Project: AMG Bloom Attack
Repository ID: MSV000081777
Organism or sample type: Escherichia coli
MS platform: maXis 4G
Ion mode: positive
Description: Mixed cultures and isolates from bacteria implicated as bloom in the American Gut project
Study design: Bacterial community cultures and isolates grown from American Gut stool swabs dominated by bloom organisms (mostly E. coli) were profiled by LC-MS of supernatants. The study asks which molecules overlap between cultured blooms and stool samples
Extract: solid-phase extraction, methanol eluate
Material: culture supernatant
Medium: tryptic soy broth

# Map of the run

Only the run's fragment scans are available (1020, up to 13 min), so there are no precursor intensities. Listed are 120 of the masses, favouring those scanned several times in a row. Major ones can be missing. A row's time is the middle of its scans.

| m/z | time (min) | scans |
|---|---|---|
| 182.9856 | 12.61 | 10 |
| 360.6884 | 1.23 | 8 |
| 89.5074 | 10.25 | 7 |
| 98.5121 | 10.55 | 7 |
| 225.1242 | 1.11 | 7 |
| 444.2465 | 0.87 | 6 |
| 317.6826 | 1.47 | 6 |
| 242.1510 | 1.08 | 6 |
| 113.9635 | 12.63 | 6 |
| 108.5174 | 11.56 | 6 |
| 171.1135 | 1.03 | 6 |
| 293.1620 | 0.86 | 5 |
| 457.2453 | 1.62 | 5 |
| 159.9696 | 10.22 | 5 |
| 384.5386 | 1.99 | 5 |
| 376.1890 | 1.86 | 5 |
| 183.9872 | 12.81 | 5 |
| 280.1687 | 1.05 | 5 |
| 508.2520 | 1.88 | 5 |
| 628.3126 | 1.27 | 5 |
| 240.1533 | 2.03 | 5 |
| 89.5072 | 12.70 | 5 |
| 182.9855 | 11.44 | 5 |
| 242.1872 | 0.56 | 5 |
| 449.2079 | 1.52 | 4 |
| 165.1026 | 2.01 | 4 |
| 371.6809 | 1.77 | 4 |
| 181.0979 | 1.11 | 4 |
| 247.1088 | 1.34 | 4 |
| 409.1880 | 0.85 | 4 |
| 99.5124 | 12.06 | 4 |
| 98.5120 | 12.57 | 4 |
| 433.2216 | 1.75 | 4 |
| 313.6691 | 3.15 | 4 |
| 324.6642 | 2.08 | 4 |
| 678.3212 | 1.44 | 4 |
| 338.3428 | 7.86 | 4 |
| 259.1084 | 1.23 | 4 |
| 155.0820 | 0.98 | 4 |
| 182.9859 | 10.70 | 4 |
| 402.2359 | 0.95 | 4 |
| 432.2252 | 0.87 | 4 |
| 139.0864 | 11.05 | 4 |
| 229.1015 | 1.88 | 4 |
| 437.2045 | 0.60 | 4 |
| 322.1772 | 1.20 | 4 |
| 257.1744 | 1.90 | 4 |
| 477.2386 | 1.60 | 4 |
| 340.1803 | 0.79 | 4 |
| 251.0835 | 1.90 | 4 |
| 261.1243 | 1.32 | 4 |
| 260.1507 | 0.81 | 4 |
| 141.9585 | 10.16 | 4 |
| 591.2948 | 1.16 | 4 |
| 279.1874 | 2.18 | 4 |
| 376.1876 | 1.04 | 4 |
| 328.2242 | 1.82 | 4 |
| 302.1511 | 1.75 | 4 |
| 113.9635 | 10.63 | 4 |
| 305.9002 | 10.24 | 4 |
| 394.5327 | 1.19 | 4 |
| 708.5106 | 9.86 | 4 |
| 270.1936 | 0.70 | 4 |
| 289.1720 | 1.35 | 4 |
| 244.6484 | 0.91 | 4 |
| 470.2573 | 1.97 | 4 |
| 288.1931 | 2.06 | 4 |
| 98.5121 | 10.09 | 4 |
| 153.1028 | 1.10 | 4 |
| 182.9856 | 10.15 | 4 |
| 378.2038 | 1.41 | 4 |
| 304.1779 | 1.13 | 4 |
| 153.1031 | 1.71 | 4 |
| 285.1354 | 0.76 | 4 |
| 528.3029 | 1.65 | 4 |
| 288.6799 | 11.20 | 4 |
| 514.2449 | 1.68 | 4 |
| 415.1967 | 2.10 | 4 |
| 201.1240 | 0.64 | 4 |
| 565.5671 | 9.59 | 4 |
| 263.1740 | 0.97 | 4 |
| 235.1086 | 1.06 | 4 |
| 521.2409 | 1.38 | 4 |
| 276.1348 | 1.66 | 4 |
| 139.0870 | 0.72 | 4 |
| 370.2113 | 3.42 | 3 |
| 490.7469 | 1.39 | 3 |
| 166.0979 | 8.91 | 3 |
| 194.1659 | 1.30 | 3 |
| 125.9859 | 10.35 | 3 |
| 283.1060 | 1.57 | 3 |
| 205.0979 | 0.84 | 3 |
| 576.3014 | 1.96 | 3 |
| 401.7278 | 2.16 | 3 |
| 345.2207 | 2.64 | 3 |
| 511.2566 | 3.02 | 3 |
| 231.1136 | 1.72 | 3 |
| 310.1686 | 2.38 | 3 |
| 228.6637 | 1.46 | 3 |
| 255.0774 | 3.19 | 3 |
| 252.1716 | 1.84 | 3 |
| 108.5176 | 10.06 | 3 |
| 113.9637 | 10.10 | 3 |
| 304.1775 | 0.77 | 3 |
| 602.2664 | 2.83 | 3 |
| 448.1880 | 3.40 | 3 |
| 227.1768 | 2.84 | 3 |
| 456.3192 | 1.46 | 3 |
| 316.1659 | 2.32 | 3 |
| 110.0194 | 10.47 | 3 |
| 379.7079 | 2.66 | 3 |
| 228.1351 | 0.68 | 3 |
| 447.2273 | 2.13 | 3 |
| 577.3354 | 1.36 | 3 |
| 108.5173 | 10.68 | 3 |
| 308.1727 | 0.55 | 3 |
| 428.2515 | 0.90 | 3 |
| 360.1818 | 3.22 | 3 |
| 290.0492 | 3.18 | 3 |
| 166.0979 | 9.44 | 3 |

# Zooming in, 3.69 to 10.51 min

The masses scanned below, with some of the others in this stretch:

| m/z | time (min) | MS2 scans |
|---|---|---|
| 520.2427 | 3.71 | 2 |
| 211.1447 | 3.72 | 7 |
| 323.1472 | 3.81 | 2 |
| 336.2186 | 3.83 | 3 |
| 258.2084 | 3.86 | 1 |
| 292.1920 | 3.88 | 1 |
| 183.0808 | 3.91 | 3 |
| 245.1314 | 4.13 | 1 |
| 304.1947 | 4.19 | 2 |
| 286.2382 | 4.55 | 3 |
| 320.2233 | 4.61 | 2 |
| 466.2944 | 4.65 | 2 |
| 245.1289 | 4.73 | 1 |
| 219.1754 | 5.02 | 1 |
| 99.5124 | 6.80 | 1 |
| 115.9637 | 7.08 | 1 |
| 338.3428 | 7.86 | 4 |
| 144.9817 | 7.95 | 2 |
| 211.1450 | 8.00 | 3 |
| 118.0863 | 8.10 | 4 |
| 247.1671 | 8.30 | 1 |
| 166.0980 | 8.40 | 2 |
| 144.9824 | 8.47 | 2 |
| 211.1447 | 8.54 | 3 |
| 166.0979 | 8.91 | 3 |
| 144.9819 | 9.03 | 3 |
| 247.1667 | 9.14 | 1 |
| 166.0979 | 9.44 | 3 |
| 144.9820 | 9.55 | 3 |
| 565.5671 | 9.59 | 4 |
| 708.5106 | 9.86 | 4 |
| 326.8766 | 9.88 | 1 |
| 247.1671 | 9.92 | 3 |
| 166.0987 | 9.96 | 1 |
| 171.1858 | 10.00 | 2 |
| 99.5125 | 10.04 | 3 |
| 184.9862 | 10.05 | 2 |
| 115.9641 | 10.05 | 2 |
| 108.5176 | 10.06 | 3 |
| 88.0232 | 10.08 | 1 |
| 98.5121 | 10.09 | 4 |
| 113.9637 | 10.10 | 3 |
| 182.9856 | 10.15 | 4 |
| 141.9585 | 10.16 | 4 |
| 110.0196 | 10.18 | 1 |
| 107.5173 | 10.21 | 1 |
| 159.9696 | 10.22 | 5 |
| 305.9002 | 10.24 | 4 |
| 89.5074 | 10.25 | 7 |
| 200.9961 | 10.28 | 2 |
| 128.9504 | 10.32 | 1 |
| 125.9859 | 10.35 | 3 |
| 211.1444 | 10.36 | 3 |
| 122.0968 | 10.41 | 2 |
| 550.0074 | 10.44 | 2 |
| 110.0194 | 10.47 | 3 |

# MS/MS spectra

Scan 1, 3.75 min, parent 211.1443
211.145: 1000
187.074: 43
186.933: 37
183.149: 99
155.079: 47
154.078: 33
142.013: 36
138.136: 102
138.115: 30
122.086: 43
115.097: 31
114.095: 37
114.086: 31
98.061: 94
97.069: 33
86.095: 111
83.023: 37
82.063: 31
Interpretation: Tentatively Cyclo(proline-leucine), CC(C)CC1NC(=O)C2CCCN2C1=O or a related isomer (C11H18N2O2, [M+H]+).

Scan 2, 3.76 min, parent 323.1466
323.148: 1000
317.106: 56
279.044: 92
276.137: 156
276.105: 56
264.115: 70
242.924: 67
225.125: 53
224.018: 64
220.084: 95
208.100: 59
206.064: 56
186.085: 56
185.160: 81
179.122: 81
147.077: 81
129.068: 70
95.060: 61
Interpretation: Best ion formula, uncertain: C15H24NaO6+. Another ion of the same compound would help confirm this.

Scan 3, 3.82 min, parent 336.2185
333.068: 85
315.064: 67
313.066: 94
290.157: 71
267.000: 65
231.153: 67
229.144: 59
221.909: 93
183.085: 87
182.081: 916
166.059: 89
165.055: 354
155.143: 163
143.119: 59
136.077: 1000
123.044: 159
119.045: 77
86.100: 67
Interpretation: [M+H]+ of C19H29NO4; probably C10:0 N-Acyl Tyrosine, CCCCCCCCCC(=O)NC(Cc1ccc(O)cc1)C(=O)O or a near isomer. A better scan would help confirm this. Confidence 0.70.
Ranked candidates for C19H29NO4 [M+H]+:
  35% C10:0 N-Acyl Tyrosine, CCCCCCCCCC(=O)NC(Cc1ccc(O)cc1)C(=O)O
  65% not listed
Fragment ions:
  229.144 C12H21O4+
  182.081 C9H12NO3+
  165.055 C9H9O3+
  155.143 C10H19O+
  136.077 C8H10NO+
  123.044 C7H7O2+

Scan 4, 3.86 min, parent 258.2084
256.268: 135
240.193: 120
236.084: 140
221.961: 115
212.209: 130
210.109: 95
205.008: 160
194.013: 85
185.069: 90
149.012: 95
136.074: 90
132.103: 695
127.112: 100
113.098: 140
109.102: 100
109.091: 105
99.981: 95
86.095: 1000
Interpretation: C14H28NO3+; most likely C14H27NO3 as [M+H]+. No structure assigned. Some main peaks are unassigned, so the spectrum may be mixed.

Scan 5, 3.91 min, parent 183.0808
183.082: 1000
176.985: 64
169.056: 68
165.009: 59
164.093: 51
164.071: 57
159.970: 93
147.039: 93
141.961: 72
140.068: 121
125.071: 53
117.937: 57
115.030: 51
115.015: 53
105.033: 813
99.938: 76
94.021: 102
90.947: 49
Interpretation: [M+H]+ of C13H10O; best candidate, uncertain: Benzophenone, O=C(c1ccccc1)c1ccccc1. Confidence 0.58.
Ranked candidates for C13H10O [M+H]+:
  58% Benzophenone, O=C(c1ccccc1)c1ccccc1
  42% not listed
Fragment ions:
  183.082 C13H11O+ (precursor)
  105.033 C7H5O+

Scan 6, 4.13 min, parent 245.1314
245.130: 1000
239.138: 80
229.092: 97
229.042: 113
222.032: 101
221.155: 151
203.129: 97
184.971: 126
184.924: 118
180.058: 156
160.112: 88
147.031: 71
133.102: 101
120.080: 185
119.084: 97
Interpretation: Best ion formula, uncertain: C14H17N2O2+. A better scan would help confirm this.

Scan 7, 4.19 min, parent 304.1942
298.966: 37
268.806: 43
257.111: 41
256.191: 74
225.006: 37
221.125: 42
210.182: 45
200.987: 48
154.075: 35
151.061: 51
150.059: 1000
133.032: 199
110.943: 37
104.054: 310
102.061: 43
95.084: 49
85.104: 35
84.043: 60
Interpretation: [M+H]+ of C15H29NO3S; probably 2-(decanoylamino)-4-methylsulfanylbutanoic acid, CCCCCCCCCC(=O)NC(CCSC)C(=O)O or a near isomer. A better scan would help confirm this. Confidence 0.70.
Ranked candidates for C15H29NO3S [M+H]+:
  38% 2-(decanoylamino)-4-methylsulfanylbutanoic acid, CCCCCCCCCC(=O)NC(CCSC)C(=O)O
  62% not listed
Fragment ions:
  256.191 C14H26NO3+
  150.059 C5H12NO2S+
  133.032 C5H9O2S+
  104.054 C4H10NS+
  84.043 C4H6NO+

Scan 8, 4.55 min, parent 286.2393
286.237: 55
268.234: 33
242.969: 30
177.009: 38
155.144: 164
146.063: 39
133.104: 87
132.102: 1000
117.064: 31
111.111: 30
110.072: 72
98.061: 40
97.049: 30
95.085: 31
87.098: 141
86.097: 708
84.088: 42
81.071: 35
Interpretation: Tentatively 2-(decanoylamino)hexanoic acid, CCCCCCCCCC(=O)NC(CCCC)C(=O)O or a related isomer (C16H31NO3, [M+H]+). Confidence 0.51. Class: Carboxylic acids and derivatives.
Fragment ions:
  286.237 C16H32NO3+ (precursor)
  155.144 C10H19O+
  132.102 C6H14NO2+
  98.061 C5H8NO+
  86.097 C5H12N+

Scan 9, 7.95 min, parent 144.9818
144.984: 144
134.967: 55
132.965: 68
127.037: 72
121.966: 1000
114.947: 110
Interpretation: Best ion formula, uncertain: C2H7ClO3P+. Some main peaks are unassigned, so the spectrum may be mixed.

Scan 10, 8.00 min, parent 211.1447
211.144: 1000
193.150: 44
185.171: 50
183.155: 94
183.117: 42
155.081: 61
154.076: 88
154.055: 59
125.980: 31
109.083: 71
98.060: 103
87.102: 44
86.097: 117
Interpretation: C11H19N2O2+; most likely C11H18N2O2 as [M+H]+. No structure assigned.

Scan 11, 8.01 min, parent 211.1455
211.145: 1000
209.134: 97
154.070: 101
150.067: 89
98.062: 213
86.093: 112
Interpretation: Ion formula C11H19N2O2+; adduct and structure open. A better scan would help confirm this.

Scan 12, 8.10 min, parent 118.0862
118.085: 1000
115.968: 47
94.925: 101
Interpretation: Best ion formula, uncertain: C5H12NO2+. A better scan would help confirm this.

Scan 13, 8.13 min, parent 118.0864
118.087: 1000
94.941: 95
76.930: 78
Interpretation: Best ion formula, uncertain: C5H12NO2+.

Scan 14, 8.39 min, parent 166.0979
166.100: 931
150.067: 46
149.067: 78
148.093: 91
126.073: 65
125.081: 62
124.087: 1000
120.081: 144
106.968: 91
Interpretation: Tentative formulas, best first: C8H12N3O+, score 0.17. Neutral losses: C2H2O to 124.087. By mass alone: 120.081 C8H10N+.

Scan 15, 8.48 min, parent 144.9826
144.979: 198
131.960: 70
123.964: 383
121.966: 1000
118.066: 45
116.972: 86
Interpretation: Best ion formula, uncertain: C5H2N2NaS+. A better scan would help confirm this. Some main peaks are unassigned, so the spectrum may be mixed.

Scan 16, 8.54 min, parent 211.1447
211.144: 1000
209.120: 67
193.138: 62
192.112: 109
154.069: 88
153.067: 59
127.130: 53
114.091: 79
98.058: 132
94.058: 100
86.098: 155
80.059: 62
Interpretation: Best ion formula, uncertain: C11H19N2O2+.

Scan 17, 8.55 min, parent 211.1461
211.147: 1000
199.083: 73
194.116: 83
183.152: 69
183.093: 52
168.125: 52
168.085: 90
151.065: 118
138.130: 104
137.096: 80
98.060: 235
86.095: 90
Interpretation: Best ion formula, uncertain: C11H19N2O2+. Confidence 0.51.
Ranked candidates for C11H18N2O2 [M+H]+:
  13% 1-(2-oxo-2-piperidin-1-ylethyl)pyrrolidin-2-one, O=C(CN1CCCC1=O)N1CCCCC1
  87% not listed
Fragment ions:
  211.147 C11H19N2O2+ (precursor)
  194.116 C11H16NO2+
  138.130 C9H16N+
  137.096 C9H13O+
  98.060 C5H8NO+

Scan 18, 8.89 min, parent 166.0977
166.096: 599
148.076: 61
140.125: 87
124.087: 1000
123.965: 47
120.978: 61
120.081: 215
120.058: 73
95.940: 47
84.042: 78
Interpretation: C8H12N3O+; most likely C8H11N3O as [M+H]+. No structure assigned. Confidence 0.83.
Fragment ions:
  166.096 C8H12N3O+ (precursor)
  124.087 C6H10N3+

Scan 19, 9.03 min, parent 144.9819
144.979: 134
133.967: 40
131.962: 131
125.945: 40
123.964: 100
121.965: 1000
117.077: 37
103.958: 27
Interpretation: Reads as inorganic or metal-containing ion. Confidence 0.80.

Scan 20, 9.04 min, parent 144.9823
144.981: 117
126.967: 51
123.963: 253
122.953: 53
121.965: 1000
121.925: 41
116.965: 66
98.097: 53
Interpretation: Reads as inorganic or metal-containing ion. Confidence 0.80.

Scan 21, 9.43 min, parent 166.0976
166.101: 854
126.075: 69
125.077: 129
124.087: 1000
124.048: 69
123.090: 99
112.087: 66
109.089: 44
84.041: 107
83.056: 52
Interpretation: Tentative formulas, best first: C8H12N3O+, score 0.12. Neutral losses: C2H2O to 124.087.

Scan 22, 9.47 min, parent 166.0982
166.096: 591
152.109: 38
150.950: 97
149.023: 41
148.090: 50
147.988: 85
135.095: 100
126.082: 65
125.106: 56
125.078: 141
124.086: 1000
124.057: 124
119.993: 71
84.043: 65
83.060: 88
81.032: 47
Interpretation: C8H12N3O+; most likely C8H11N3O as [M+H]+. No structure assigned. A better scan would help confirm this. Confidence 0.81.
Ranked candidates for C8H11N3O [M+H]+:
  6% CC(=O)Nc1cnc(C)nc1C (in silico)
  5% N-(2,5-dimethylpyrimidin-4-yl)acetamide, CC(=O)Nc1nc(C)ncc1C (in silico)
  5% N-(4,6-dimethylpyrimidin-2-yl)acetamide, CC(=O)Nc1nc(C)cc(C)n1
  5% 1-(4,6-dimethyl-1,3,5-triazin-2-yl)propan-2-one, CC(=O)Cc1nc(C)nc(C)n1
  79% not listed
Fragment ions:
  166.096 C8H12N3O+ (precursor)
  124.086 C6H10N3+
  83.060 C4H7N2+

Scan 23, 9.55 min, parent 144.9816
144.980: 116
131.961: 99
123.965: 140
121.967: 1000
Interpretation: Reads as inorganic or metal-containing ion. Confidence 0.80.

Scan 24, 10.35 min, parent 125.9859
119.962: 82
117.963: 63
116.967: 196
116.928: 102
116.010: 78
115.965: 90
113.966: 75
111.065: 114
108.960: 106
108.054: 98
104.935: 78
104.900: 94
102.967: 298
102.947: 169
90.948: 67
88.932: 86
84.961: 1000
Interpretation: Reads as inorganic or metal-containing ion. Confidence 0.80.

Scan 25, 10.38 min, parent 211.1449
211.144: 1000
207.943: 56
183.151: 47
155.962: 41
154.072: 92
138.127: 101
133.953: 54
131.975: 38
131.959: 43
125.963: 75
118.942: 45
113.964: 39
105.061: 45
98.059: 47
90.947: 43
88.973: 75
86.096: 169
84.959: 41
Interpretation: Best ion formula, uncertain: C11H19N2O2+.

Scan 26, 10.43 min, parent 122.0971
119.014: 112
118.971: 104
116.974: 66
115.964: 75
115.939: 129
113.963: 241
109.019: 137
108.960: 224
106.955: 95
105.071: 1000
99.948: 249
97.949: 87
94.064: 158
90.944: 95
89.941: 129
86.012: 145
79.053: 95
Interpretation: [M+H]+ of C8H11N; best candidate, uncertain: Phenethylamine, NCCc1ccccc1. Some main peaks are unassigned, so the spectrum may be mixed.

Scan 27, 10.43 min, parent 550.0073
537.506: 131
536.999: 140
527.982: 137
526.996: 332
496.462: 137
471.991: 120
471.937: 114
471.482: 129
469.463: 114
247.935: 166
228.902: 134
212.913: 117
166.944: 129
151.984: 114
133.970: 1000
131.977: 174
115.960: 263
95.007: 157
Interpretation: Reads as inorganic or metal-containing ion. A better scan would help confirm this. Confidence 0.71.

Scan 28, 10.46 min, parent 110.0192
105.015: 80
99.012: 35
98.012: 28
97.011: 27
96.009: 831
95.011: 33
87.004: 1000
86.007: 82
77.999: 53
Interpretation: Reads as inorganic or metal-containing ion. Confidence 0.81.

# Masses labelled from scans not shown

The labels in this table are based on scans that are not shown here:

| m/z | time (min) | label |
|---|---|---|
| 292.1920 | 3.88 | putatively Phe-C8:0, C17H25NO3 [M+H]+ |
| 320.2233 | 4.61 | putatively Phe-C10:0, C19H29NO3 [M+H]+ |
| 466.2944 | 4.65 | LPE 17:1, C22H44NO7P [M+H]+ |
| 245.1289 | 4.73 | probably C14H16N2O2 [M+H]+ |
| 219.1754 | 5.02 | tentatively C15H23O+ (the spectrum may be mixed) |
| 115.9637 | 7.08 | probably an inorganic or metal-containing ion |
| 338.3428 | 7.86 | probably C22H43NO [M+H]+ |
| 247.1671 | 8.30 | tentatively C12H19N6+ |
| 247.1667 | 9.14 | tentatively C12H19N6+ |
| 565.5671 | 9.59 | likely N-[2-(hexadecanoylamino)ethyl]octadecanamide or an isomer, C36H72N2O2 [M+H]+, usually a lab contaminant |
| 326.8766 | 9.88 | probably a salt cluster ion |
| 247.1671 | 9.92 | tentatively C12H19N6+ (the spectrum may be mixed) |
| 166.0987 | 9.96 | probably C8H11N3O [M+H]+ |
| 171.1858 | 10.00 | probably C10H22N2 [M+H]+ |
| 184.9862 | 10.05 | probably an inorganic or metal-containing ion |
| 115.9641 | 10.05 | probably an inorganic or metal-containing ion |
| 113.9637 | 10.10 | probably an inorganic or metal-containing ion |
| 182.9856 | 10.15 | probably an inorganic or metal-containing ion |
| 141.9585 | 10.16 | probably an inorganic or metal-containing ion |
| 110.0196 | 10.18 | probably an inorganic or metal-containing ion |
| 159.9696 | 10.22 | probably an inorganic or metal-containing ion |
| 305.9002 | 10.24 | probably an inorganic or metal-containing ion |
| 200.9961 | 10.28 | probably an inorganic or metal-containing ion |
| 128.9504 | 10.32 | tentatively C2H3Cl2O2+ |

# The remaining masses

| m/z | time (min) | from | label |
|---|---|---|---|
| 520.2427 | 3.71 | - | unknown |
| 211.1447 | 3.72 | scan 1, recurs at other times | tentatively Cyclo(proline-leucine) or an isomer, C11H18N2O2 [M+H]+ (perhaps background, or a peak's tail) |
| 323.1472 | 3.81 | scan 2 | tentatively C15H24NaO6+ |
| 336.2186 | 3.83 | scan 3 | likely C10:0 N-Acyl Tyrosine or an isomer, C19H29NO4 [M+H]+ |
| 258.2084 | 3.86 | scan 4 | probably C14H27NO3 [M+H]+ (the spectrum may be mixed) |
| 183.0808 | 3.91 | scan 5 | tentatively Benzophenone, C13H10O [M+H]+, usually a lab contaminant |
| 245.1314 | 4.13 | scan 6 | tentatively C14H17N2O2+ |
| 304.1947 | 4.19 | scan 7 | likely 2-(decanoylamino)-4-methylsulfanylbutanoic acid or an isomer, C15H29NO3S [M+H]+ |
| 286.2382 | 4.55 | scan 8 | tentatively 2-(decanoylamino)hexanoic acid or an isomer, C16H31NO3 [M+H]+ |
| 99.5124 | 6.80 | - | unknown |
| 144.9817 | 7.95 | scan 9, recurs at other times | tentatively C2H7ClO3P+ (the spectrum may be mixed) (perhaps background, or a peak's tail) |
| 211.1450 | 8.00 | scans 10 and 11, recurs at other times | probably C11H18N2O2 [M+H]+ (perhaps background, or a peak's tail) |
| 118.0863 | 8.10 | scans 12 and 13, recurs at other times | tentatively C5H12NO2+ (perhaps background, or a peak's tail) |
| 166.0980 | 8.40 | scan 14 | unknown |
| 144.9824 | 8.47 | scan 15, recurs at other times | tentatively C5H2N2NaS+ (the spectrum may be mixed) (perhaps background, or a peak's tail) |
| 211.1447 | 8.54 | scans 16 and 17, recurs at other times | tentatively C11H19N2O2+ (perhaps background, or a peak's tail) |
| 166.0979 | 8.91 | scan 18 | probably C8H11N3O [M+H]+ |
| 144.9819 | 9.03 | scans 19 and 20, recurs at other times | probably an inorganic or metal-containing ion (perhaps background, or a peak's tail) |
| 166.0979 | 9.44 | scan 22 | probably C8H11N3O [M+H]+ |
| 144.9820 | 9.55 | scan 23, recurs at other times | probably an inorganic or metal-containing ion (perhaps background, or a peak's tail) |
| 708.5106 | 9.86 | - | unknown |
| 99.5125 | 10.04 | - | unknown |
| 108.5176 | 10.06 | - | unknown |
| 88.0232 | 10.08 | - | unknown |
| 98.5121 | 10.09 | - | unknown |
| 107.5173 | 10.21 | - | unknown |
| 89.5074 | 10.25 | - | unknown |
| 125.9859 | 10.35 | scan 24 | probably an inorganic or metal-containing ion |
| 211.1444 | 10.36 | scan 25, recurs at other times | tentatively C11H19N2O2+ (perhaps background, or a peak's tail) |
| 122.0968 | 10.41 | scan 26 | tentatively Phenethylamine, C8H11N [M+H]+ (the spectrum may be mixed) |
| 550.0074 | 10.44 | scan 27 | probably an inorganic or metal-containing ion |
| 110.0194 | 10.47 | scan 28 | probably an inorganic or metal-containing ion |